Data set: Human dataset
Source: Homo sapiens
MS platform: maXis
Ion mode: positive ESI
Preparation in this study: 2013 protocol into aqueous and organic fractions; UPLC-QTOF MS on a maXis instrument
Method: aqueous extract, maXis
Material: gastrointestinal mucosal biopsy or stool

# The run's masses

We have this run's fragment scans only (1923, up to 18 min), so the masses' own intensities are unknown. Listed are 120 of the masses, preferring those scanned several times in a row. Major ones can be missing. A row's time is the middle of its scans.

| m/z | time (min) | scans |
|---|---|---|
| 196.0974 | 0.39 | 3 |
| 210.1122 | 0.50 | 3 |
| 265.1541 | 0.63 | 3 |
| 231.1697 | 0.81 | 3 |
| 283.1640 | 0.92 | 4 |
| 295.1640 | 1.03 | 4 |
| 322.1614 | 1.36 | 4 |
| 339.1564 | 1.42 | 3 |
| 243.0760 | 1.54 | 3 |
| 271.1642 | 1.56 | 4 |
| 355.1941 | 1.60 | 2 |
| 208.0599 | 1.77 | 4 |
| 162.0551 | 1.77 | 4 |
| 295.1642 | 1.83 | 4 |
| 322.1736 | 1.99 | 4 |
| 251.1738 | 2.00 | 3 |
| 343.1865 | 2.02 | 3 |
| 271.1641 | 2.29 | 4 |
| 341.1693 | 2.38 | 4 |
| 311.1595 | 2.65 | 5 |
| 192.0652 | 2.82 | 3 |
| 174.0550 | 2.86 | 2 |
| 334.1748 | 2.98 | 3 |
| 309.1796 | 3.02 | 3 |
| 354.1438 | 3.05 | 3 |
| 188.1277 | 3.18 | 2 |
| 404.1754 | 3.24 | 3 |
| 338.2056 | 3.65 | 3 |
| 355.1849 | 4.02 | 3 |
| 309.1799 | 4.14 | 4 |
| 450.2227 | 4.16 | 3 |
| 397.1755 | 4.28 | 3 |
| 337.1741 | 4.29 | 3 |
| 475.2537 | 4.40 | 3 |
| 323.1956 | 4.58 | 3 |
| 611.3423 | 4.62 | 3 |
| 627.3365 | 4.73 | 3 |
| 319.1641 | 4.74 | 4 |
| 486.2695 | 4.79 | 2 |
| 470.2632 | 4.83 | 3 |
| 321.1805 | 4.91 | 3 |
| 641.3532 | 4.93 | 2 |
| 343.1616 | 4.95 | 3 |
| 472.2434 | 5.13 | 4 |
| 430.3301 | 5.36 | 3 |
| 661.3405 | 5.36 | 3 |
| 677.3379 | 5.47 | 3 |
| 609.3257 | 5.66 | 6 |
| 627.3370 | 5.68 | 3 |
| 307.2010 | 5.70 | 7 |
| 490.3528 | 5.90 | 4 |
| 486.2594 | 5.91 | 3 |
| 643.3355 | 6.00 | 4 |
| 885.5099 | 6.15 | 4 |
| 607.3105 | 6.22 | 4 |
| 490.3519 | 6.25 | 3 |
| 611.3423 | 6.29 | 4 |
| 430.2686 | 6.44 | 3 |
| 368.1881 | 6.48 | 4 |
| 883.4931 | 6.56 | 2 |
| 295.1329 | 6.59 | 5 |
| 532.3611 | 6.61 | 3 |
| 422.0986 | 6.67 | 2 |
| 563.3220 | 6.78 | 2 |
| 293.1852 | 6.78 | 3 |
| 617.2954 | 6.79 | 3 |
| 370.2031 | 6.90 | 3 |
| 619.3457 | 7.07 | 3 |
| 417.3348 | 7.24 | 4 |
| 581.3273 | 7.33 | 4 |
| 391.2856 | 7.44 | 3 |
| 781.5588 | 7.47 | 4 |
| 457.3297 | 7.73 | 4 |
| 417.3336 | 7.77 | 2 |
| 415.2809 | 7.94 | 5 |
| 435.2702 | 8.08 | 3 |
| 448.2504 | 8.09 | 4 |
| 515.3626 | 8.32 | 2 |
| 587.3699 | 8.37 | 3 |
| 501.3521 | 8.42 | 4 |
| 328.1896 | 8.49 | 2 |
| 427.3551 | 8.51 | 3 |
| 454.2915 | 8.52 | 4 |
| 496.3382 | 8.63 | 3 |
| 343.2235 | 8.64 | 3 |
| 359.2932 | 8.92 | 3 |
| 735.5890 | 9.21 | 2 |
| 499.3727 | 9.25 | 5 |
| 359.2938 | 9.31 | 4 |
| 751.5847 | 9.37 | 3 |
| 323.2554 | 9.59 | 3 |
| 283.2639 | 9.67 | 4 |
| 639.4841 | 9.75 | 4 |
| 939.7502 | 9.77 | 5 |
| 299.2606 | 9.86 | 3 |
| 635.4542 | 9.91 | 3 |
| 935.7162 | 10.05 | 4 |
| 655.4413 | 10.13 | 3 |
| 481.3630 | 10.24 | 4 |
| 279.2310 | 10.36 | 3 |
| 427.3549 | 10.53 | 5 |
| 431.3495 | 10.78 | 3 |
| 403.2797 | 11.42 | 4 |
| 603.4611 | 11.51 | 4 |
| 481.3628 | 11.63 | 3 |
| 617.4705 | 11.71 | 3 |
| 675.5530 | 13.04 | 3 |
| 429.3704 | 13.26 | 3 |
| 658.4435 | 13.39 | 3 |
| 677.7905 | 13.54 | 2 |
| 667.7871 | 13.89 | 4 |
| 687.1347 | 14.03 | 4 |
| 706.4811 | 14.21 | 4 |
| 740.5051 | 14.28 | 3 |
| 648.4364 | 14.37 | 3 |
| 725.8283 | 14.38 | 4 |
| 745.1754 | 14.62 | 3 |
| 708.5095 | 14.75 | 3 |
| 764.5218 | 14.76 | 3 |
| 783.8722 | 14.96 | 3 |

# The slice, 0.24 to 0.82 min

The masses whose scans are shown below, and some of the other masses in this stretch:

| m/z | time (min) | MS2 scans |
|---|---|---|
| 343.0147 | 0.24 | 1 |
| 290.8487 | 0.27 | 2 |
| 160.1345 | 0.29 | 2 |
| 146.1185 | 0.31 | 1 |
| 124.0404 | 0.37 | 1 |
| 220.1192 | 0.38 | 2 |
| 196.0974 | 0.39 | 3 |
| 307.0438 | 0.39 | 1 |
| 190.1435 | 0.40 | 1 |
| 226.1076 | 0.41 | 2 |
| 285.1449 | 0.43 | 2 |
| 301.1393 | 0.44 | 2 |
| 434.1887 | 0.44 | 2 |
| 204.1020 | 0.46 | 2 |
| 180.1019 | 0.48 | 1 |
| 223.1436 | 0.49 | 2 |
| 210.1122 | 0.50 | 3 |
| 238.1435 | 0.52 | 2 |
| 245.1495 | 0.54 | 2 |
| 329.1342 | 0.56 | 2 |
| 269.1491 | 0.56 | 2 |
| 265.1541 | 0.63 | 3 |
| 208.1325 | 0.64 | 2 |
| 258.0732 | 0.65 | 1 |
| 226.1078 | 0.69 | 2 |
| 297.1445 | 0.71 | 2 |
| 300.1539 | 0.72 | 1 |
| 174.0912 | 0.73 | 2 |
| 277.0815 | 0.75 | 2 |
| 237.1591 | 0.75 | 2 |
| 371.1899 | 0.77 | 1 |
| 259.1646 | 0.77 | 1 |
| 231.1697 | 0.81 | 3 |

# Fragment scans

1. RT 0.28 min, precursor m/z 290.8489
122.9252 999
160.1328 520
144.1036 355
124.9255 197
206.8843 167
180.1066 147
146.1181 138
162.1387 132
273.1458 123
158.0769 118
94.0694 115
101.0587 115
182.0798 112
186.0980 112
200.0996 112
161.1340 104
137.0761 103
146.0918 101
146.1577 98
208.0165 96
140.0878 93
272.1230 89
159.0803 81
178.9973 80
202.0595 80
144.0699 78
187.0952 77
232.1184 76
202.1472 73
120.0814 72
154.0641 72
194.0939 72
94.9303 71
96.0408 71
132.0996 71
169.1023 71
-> Unknown.

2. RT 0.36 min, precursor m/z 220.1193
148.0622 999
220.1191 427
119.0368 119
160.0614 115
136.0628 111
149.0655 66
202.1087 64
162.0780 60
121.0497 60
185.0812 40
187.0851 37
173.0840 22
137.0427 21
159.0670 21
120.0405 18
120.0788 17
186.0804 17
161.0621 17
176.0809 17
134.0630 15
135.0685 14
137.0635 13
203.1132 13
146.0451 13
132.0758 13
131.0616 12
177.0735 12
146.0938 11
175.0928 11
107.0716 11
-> [M+H]+ of C10H13N5O; best candidate, uncertain: Zeatin, CC(=CCNc1nc[nH]c2ncnc1-2)CO. Confidence 0.58. Likely class: Imidazopyrimidines.
Peaks:
- 220.1191 C10H14N5O+ (precursor)
- 202.1087 C10H12N5+ loss of H2O
- 185.0812 C10H9N4+ loss of H2O + NH3
- 162.0780 C7H8N5+ loss of C3H6O
- 160.0614 C7H6N5+ loss of C3H8O
- 148.0622 C6H6N5+ loss of C4H8O
- 136.0628 C7H8N2O+•
- 121.0497 C5H5N4+ loss of C5H9NO
- 119.0368 C7H5NO+•
Chance of each structure for C10H13N5O [M+H]+:
- Zeatin, CC(=CCNc1nc[nH]c2ncnc1-2)CO, p=0.58
- 3-ethyl-1-(7H-purin-6-yl)azetidin-3-ol, CCC1(O)CN(c2ncnc3nc[nH]c23)C1, p=0.09
- none of these, p=0.33

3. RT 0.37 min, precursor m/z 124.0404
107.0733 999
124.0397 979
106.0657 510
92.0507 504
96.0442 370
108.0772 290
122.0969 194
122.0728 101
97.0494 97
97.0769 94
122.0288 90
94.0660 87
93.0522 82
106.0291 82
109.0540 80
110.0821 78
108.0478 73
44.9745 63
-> Unknown.

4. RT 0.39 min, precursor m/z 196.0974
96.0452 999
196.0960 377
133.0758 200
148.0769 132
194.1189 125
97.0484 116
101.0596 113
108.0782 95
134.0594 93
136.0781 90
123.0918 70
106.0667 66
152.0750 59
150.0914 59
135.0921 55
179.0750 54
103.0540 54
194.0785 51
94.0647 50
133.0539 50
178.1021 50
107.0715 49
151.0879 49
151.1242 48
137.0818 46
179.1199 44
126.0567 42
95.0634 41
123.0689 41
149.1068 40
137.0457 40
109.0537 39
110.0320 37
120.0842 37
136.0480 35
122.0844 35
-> Ion C10H14NO3+, likely [M+H]+ of C10H13NO3; structure open. A better scan would help confirm this. Confidence 0.81.
Peaks:
- 196.0960 C10H14NO3+ (precursor)
- 150.0914 C9H12NO+ loss of CH2O2
- 134.0594 C8H8NO+ loss of C2H6O2
- 103.0540 C8H7+ loss of C2H7NO3
- 101.0596 C5H9O2+ loss of C5H5NO
- 96.0452 C5H6NO+ loss of C5H8O2
- 94.0647 C6H8N+ loss of C4H6O3

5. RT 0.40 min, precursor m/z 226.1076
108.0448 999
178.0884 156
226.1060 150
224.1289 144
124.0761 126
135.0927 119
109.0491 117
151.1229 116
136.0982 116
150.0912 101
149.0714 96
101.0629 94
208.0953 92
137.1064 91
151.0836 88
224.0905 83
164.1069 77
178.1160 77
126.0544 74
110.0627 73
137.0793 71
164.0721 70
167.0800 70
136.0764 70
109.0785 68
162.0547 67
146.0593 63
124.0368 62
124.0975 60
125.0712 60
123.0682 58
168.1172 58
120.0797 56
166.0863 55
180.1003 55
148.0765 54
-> Ion C11H16NO4+, likely [M+H]+ of C11H15NO4; structure open. A better scan would help confirm this. Confidence 0.78.
Peaks:
- 226.1060 C11H16NO4+ (precursor)
- 208.0953 C11H14NO3+ loss of H2O
- 166.0863 C9H12NO2+ loss of C2H4O2
- 164.1069 C10H14NO+ loss of CH2O3
- 162.0547 C9H8NO2+
- 150.0912 C9H12NO+ loss of C2H4O3
- 148.0765 C9H10NO+ loss of C2H6O3
- 146.0593 C9H8NO+
- 136.0764 C8H10NO+ loss of C3H6O3
- 126.0544 C6H8NO2+ loss of C5H8O2
- 124.0761 C7H10NO+ loss of C4H6O3
- 120.0797 C8H10N+ loss of C3H6O4
- 108.0448 C6H6NO+ loss of C5H10O3
Chance of each structure for C11H15NO4 [M+H]+:
- CCOc1ccc(NC(=O)C(O)CO)cc1 (in silico), p=0.10
- N-[4-(2,3-dihydroxypropoxy)phenyl]acetamide, CC(=O)Nc1ccc(OCC(O)CO)cc1, p=0.05
- CC(O)C(=O)Nc1ccc(OCCO)cc1 (in silico), p=0.03
- none of these, p=0.82

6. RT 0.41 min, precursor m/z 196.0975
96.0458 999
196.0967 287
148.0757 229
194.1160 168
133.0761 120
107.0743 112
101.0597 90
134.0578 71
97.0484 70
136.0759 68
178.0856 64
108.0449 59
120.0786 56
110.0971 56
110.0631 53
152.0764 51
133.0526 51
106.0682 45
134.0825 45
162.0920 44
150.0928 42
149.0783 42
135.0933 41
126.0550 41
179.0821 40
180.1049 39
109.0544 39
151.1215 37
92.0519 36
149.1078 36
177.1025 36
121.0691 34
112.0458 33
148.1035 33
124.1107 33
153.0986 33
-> Best ion formula, uncertain: C10H14NO3+. A better scan would help confirm this.

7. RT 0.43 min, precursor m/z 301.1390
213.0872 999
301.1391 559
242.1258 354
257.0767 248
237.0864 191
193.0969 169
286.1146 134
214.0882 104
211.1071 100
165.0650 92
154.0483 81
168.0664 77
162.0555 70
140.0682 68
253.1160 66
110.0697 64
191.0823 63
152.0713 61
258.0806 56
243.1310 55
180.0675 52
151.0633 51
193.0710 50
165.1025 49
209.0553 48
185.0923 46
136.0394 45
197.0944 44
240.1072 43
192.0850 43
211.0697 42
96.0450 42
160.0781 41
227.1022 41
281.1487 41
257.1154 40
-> Ion C13H21N2O6+, likely [M+H]+ of C13H20N2O6; structure open. Confidence 0.92. Likely class: Carboxylic acids and derivatives.
Peaks:
- 301.1391 C13H21N2O6+ (precursor)
- 286.1146 C12H18N2O6+•
- 257.0767 C10H13N2O6+ loss of C3H8
- 242.1258 C11H18N2O4+•
- 237.0864 C11H13N2O4+
- 227.1022 C10H15N2O4+ loss of C3H6O2
- 213.0872 C9H13N2O4+ loss of C4H8O2
- 211.1071 C10H15N2O3+ loss of C3H6O3
- 193.0969 C10H13N2O2+ loss of C3H8O4
- 193.0710 C7H13O6+ loss of C6H8N2
- 191.0823 C10H11N2O2+
- 185.0923 C8H13N2O3+ loss of C5H8O3
- 168.0664 C8H10NO3+ loss of C5H11NO3
- 165.1025 C9H13N2O+ loss of C4H8O5
- 165.0650 C8H9N2O2+ loss of C5H12O4
- 162.0555 C9H8NO2+
- 152.0713 C8H10NO2+ loss of C5H11NO4
- 136.0394 C7H6NO2+ loss of C6H15NO4
- 96.0450 C5H6NO+
Chance of each structure for C13H20N2O6 [M+H]+:
- COC1=C(NC=CCO)CC(O)(CO)CC1=NCC(=O)O (in silico), p=0.08
- CC=CNC1=C(OC)C(=NCC(=O)O)C(O)C(O)(CO)C1 (in silico), p=0.03
- none of these, p=0.89

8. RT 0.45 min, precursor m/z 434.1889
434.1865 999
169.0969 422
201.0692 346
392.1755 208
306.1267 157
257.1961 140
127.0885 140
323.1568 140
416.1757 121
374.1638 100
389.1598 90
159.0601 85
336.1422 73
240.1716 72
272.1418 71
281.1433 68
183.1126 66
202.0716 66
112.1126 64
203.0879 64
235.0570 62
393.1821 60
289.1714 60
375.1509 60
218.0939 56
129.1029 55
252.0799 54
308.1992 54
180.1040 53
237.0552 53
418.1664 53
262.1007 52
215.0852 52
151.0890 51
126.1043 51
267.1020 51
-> Ion C17H32N5O4S2+, likely [M+H]+ of C17H31N5O4S2; structure open. A better scan would help confirm this. Confidence 0.81.
Peaks:
- 434.1865 C17H32N5O4S2+ (precursor)
- 416.1757 C17H30N5O3S2+ loss of H2O
- 392.1755 C15H30N5O3S2+ loss of C2H2O
- 375.1509 C15H27N4O3S2+ loss of C2H5NO
- 323.1568 C12H27N4O2S2+ loss of C5H5NO2
- 308.1992 C13H30N3O3S+ loss of C4H2N2OS
- 306.1267 C15H20N3O2S+
- 281.1433 C13H21N4OS+ loss of C4H11NO3S
- 272.1418 C12H22N3O2S+ loss of C5H10N2O2S
- 267.1020 C12H17N3O2S+•
- 257.1961 C12H25N4O2+ loss of C5H7NO2S2
- 252.0799 C11H14N3O2S+
- 218.0939 C13H14O3+•
- 203.0879 C13H15S+
- 183.1126 C9H15N2O2+
- 169.0969 C8H13N2O2+
- 151.0890 C5H15N2OS+
- 129.1029 C6H13N2O+
- 112.1126 C7H14N+

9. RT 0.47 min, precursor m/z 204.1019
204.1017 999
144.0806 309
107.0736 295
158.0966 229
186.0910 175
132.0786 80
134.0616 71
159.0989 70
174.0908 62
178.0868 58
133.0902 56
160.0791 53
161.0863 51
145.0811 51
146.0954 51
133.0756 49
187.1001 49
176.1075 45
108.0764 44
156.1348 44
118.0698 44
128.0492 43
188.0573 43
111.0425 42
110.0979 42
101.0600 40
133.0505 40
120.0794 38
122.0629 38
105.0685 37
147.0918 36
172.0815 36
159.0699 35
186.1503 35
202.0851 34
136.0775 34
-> The ion is C12H14NO2+. Confidence 0.99.
Peaks:
- 204.1017 C12H14NO2+ (precursor)
- 187.1001 C12H13NO+•
- 186.0910 C12H12NO+ loss of H2O
- 178.0868 C10H12NO2+ loss of C2H2
- 176.1075 C11H14NO+ loss of CO
- 174.0908 C11H12NO+ loss of CH2O
- 158.0966 C11H12N+ loss of CH2O2
- 146.0954 C10H12N+ loss of C2H2O2
- 144.0806 C10H10N+ loss of C2H4O2
- 128.0492 C9H6N+ loss of C3H8O2
- 107.0736 C7H9N+•
- 101.0600 C5H9O2+ loss of C7H5N
Chance of each structure for C12H13NO2 [M+H]+:
- Cc1ccc(Cc2ccc(CO)o2)cn1 (in silico), p=0.11
- none of these, p=0.89

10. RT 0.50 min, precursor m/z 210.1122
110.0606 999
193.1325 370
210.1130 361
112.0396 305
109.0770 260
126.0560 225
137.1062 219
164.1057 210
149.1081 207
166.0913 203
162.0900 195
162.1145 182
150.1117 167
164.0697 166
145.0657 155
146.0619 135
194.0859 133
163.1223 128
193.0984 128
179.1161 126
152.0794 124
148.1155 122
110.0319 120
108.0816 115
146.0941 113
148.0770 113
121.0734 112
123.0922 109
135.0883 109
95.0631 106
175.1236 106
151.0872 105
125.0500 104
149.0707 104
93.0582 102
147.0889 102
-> Ion C11H16NO3+, likely [M+H]+ of C11H15NO3; structure open.

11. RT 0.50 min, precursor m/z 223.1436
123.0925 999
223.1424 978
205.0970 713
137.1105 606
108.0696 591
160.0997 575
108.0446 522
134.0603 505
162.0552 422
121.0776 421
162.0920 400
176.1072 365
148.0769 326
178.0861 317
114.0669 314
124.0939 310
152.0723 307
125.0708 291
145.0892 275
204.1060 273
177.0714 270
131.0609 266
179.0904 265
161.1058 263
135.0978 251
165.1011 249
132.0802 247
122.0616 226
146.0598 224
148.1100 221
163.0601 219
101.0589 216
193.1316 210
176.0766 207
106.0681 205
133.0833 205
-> Best ion formula, uncertain: C12H19N2O2+. A better scan would help confirm this.

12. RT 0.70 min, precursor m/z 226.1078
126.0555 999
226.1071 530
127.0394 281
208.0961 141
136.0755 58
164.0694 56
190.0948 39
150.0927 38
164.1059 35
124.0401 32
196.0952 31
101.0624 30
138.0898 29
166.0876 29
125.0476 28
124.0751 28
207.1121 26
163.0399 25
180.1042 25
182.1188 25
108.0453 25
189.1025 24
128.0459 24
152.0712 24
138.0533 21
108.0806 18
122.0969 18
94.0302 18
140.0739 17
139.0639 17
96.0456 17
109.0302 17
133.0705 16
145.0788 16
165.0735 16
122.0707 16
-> Ion C11H16NO4+, likely [M+H]+ of C11H15NO4; structure open. Confidence 0.92.
Peaks:
- 226.1071 C11H16NO4+ (precursor)
- 208.0961 C11H14NO3+ loss of H2O
- 164.0694 C9H10NO2+ loss of C2H6O2
- 136.0755 C8H10NO+ loss of C3H6O3
- 127.0394 C6H7O3+ loss of C5H9NO
- 126.0555 C6H8NO2+ loss of C5H8O2
Chance of each structure for C11H15NO4 [M+H]+:
- 5-(3-hydroxy-2-methyl-4-oxo-1-pyridinyl)pentanoic acid, Cc1c(O)c(=O)ccn1CCCCC(=O)O, p=0.22
- none of these, p=0.78

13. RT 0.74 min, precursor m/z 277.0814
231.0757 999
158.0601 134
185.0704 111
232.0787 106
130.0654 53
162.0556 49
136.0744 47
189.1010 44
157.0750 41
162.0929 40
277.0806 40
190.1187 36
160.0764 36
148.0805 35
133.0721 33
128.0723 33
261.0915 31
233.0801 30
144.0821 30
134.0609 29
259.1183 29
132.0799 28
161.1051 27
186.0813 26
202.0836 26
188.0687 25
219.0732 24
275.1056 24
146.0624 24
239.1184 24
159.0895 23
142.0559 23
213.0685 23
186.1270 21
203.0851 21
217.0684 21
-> Ion C13H13N2O5+, likely [M+H]+ of C13H12N2O5; structure open. Confidence 0.85.
Peaks:
- 277.0806 C13H13N2O5+ (precursor)
- 231.0757 C12H11N2O3+ loss of CH2O2
- 189.1010 C11H13N2O+ loss of C2O4
- 185.0704 C11H9N2O+ loss of C2H4O4
- 162.0556 C9H8NO2+ loss of C4H5NO3
- 158.0601 C10H8NO+ loss of C3H5NO4
- 157.0750 C10H9N2+ loss of C3H4O5
- 130.0654 C9H8N+ loss of C4H5NO5

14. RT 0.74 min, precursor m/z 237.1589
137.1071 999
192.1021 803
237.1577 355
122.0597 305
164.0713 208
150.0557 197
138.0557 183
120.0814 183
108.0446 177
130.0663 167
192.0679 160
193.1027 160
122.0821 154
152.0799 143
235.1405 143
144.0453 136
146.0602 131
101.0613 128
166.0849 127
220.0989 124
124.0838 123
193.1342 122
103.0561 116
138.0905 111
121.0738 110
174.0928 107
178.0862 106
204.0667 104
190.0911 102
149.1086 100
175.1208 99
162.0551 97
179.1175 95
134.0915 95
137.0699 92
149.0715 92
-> Best ion formula, uncertain: C13H21N2O2+. Confidence 0.61.
Peaks:
- 237.1577 C13H21N2O2+ (precursor)
- 193.1342 C11H17N2O+ loss of C2H4O
- 192.1021 C11H14NO2+ loss of C2H7N
- 179.1175 C10H15N2O+ loss of C3H6O
- 178.0862 C10H12NO2+ loss of C3H9N
- 164.0713 C9H10NO2+ loss of C4H11N
- 150.0557 C8H8NO2+ loss of C5H13N
- 149.0715 C8H9N2O+ loss of C5H12O
- 138.0905 C8H12NO+ loss of C5H9NO
- 138.0557 C7H8NO2+ loss of C6H13N
- 137.1071 C8H13N2+ loss of C5H8O2
- 137.0699 C7H9N2O+ loss of C6H12O
- 122.0597 C7H8NO+ loss of C6H13NO
- 120.0814 C8H10N+ loss of C5H11NO2
- 108.0446 C6H6NO+ loss of C7H15NO

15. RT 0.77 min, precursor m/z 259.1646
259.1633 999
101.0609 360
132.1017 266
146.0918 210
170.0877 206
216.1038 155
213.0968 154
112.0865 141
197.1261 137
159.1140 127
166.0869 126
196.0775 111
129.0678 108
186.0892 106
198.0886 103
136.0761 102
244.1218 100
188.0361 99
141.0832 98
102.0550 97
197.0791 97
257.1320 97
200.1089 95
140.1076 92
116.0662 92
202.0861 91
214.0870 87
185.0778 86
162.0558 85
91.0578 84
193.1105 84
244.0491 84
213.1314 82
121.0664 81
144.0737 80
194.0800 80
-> Low-mass fragments fit 140.1076 C8H14NO+, 112.0865 C5H10N3+, 102.0550 C4H8NO2+.

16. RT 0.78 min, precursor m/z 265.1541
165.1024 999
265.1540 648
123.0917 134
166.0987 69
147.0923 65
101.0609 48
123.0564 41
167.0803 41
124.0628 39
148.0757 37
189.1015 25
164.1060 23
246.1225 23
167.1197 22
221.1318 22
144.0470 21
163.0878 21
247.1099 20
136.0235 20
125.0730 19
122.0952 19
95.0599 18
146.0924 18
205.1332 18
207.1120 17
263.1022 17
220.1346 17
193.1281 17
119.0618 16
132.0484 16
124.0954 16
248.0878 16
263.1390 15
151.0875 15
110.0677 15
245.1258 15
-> Best ion formula, uncertain: C14H21N2O3+. Confidence 0.78.
Peaks:
- 265.1540 C14H21N2O3+ (precursor)
- 167.0803 C8H11N2O2+ loss of C6H10O
- 165.1024 C9H13N2O+ loss of C5H8O2
- 147.0923 C9H11N2+ loss of C5H10O3
- 123.0917 C7H11N2+ loss of C7H10O3

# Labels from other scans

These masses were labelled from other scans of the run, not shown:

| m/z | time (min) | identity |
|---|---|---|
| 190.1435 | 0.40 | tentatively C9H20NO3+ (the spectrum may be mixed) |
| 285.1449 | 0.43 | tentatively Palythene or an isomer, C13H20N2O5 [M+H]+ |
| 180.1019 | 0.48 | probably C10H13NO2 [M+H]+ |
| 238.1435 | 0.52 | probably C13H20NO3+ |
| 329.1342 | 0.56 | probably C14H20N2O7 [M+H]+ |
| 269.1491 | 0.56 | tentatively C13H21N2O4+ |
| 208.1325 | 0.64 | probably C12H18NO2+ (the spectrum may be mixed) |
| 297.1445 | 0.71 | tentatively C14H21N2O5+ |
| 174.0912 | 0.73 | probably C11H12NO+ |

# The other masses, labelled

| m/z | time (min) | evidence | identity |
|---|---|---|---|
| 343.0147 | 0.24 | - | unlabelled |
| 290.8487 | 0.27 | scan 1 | unlabelled |
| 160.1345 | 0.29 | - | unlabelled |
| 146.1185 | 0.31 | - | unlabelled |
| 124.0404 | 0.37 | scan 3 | unlabelled |
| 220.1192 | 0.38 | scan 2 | tentatively Zeatin, C10H13N5O [M+H]+ |
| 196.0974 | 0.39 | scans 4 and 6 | probably C10H13NO3 [M+H]+ |
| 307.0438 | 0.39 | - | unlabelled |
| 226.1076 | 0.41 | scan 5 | probably C11H15NO4 [M+H]+ |
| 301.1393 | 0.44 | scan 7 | probably C13H20N2O6 [M+H]+ |
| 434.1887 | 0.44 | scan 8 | probably C17H31N5O4S2 [M+H]+ |
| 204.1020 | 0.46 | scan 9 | C12H14NO2+ |
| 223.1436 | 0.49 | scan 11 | tentatively C12H19N2O2+ |
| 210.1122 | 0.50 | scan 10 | probably C11H15NO3 [M+H]+ |
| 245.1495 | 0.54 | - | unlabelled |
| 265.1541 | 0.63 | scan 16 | tentatively C14H21N2O3+ |
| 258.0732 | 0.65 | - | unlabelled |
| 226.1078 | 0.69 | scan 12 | probably C11H15NO4 [M+H]+ |
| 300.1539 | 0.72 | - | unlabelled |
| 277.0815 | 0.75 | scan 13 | probably C13H12N2O5 [M+H]+ |
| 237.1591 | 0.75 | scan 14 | tentatively C13H21N2O2+ |
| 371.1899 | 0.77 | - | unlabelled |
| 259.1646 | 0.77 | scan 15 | unlabelled |
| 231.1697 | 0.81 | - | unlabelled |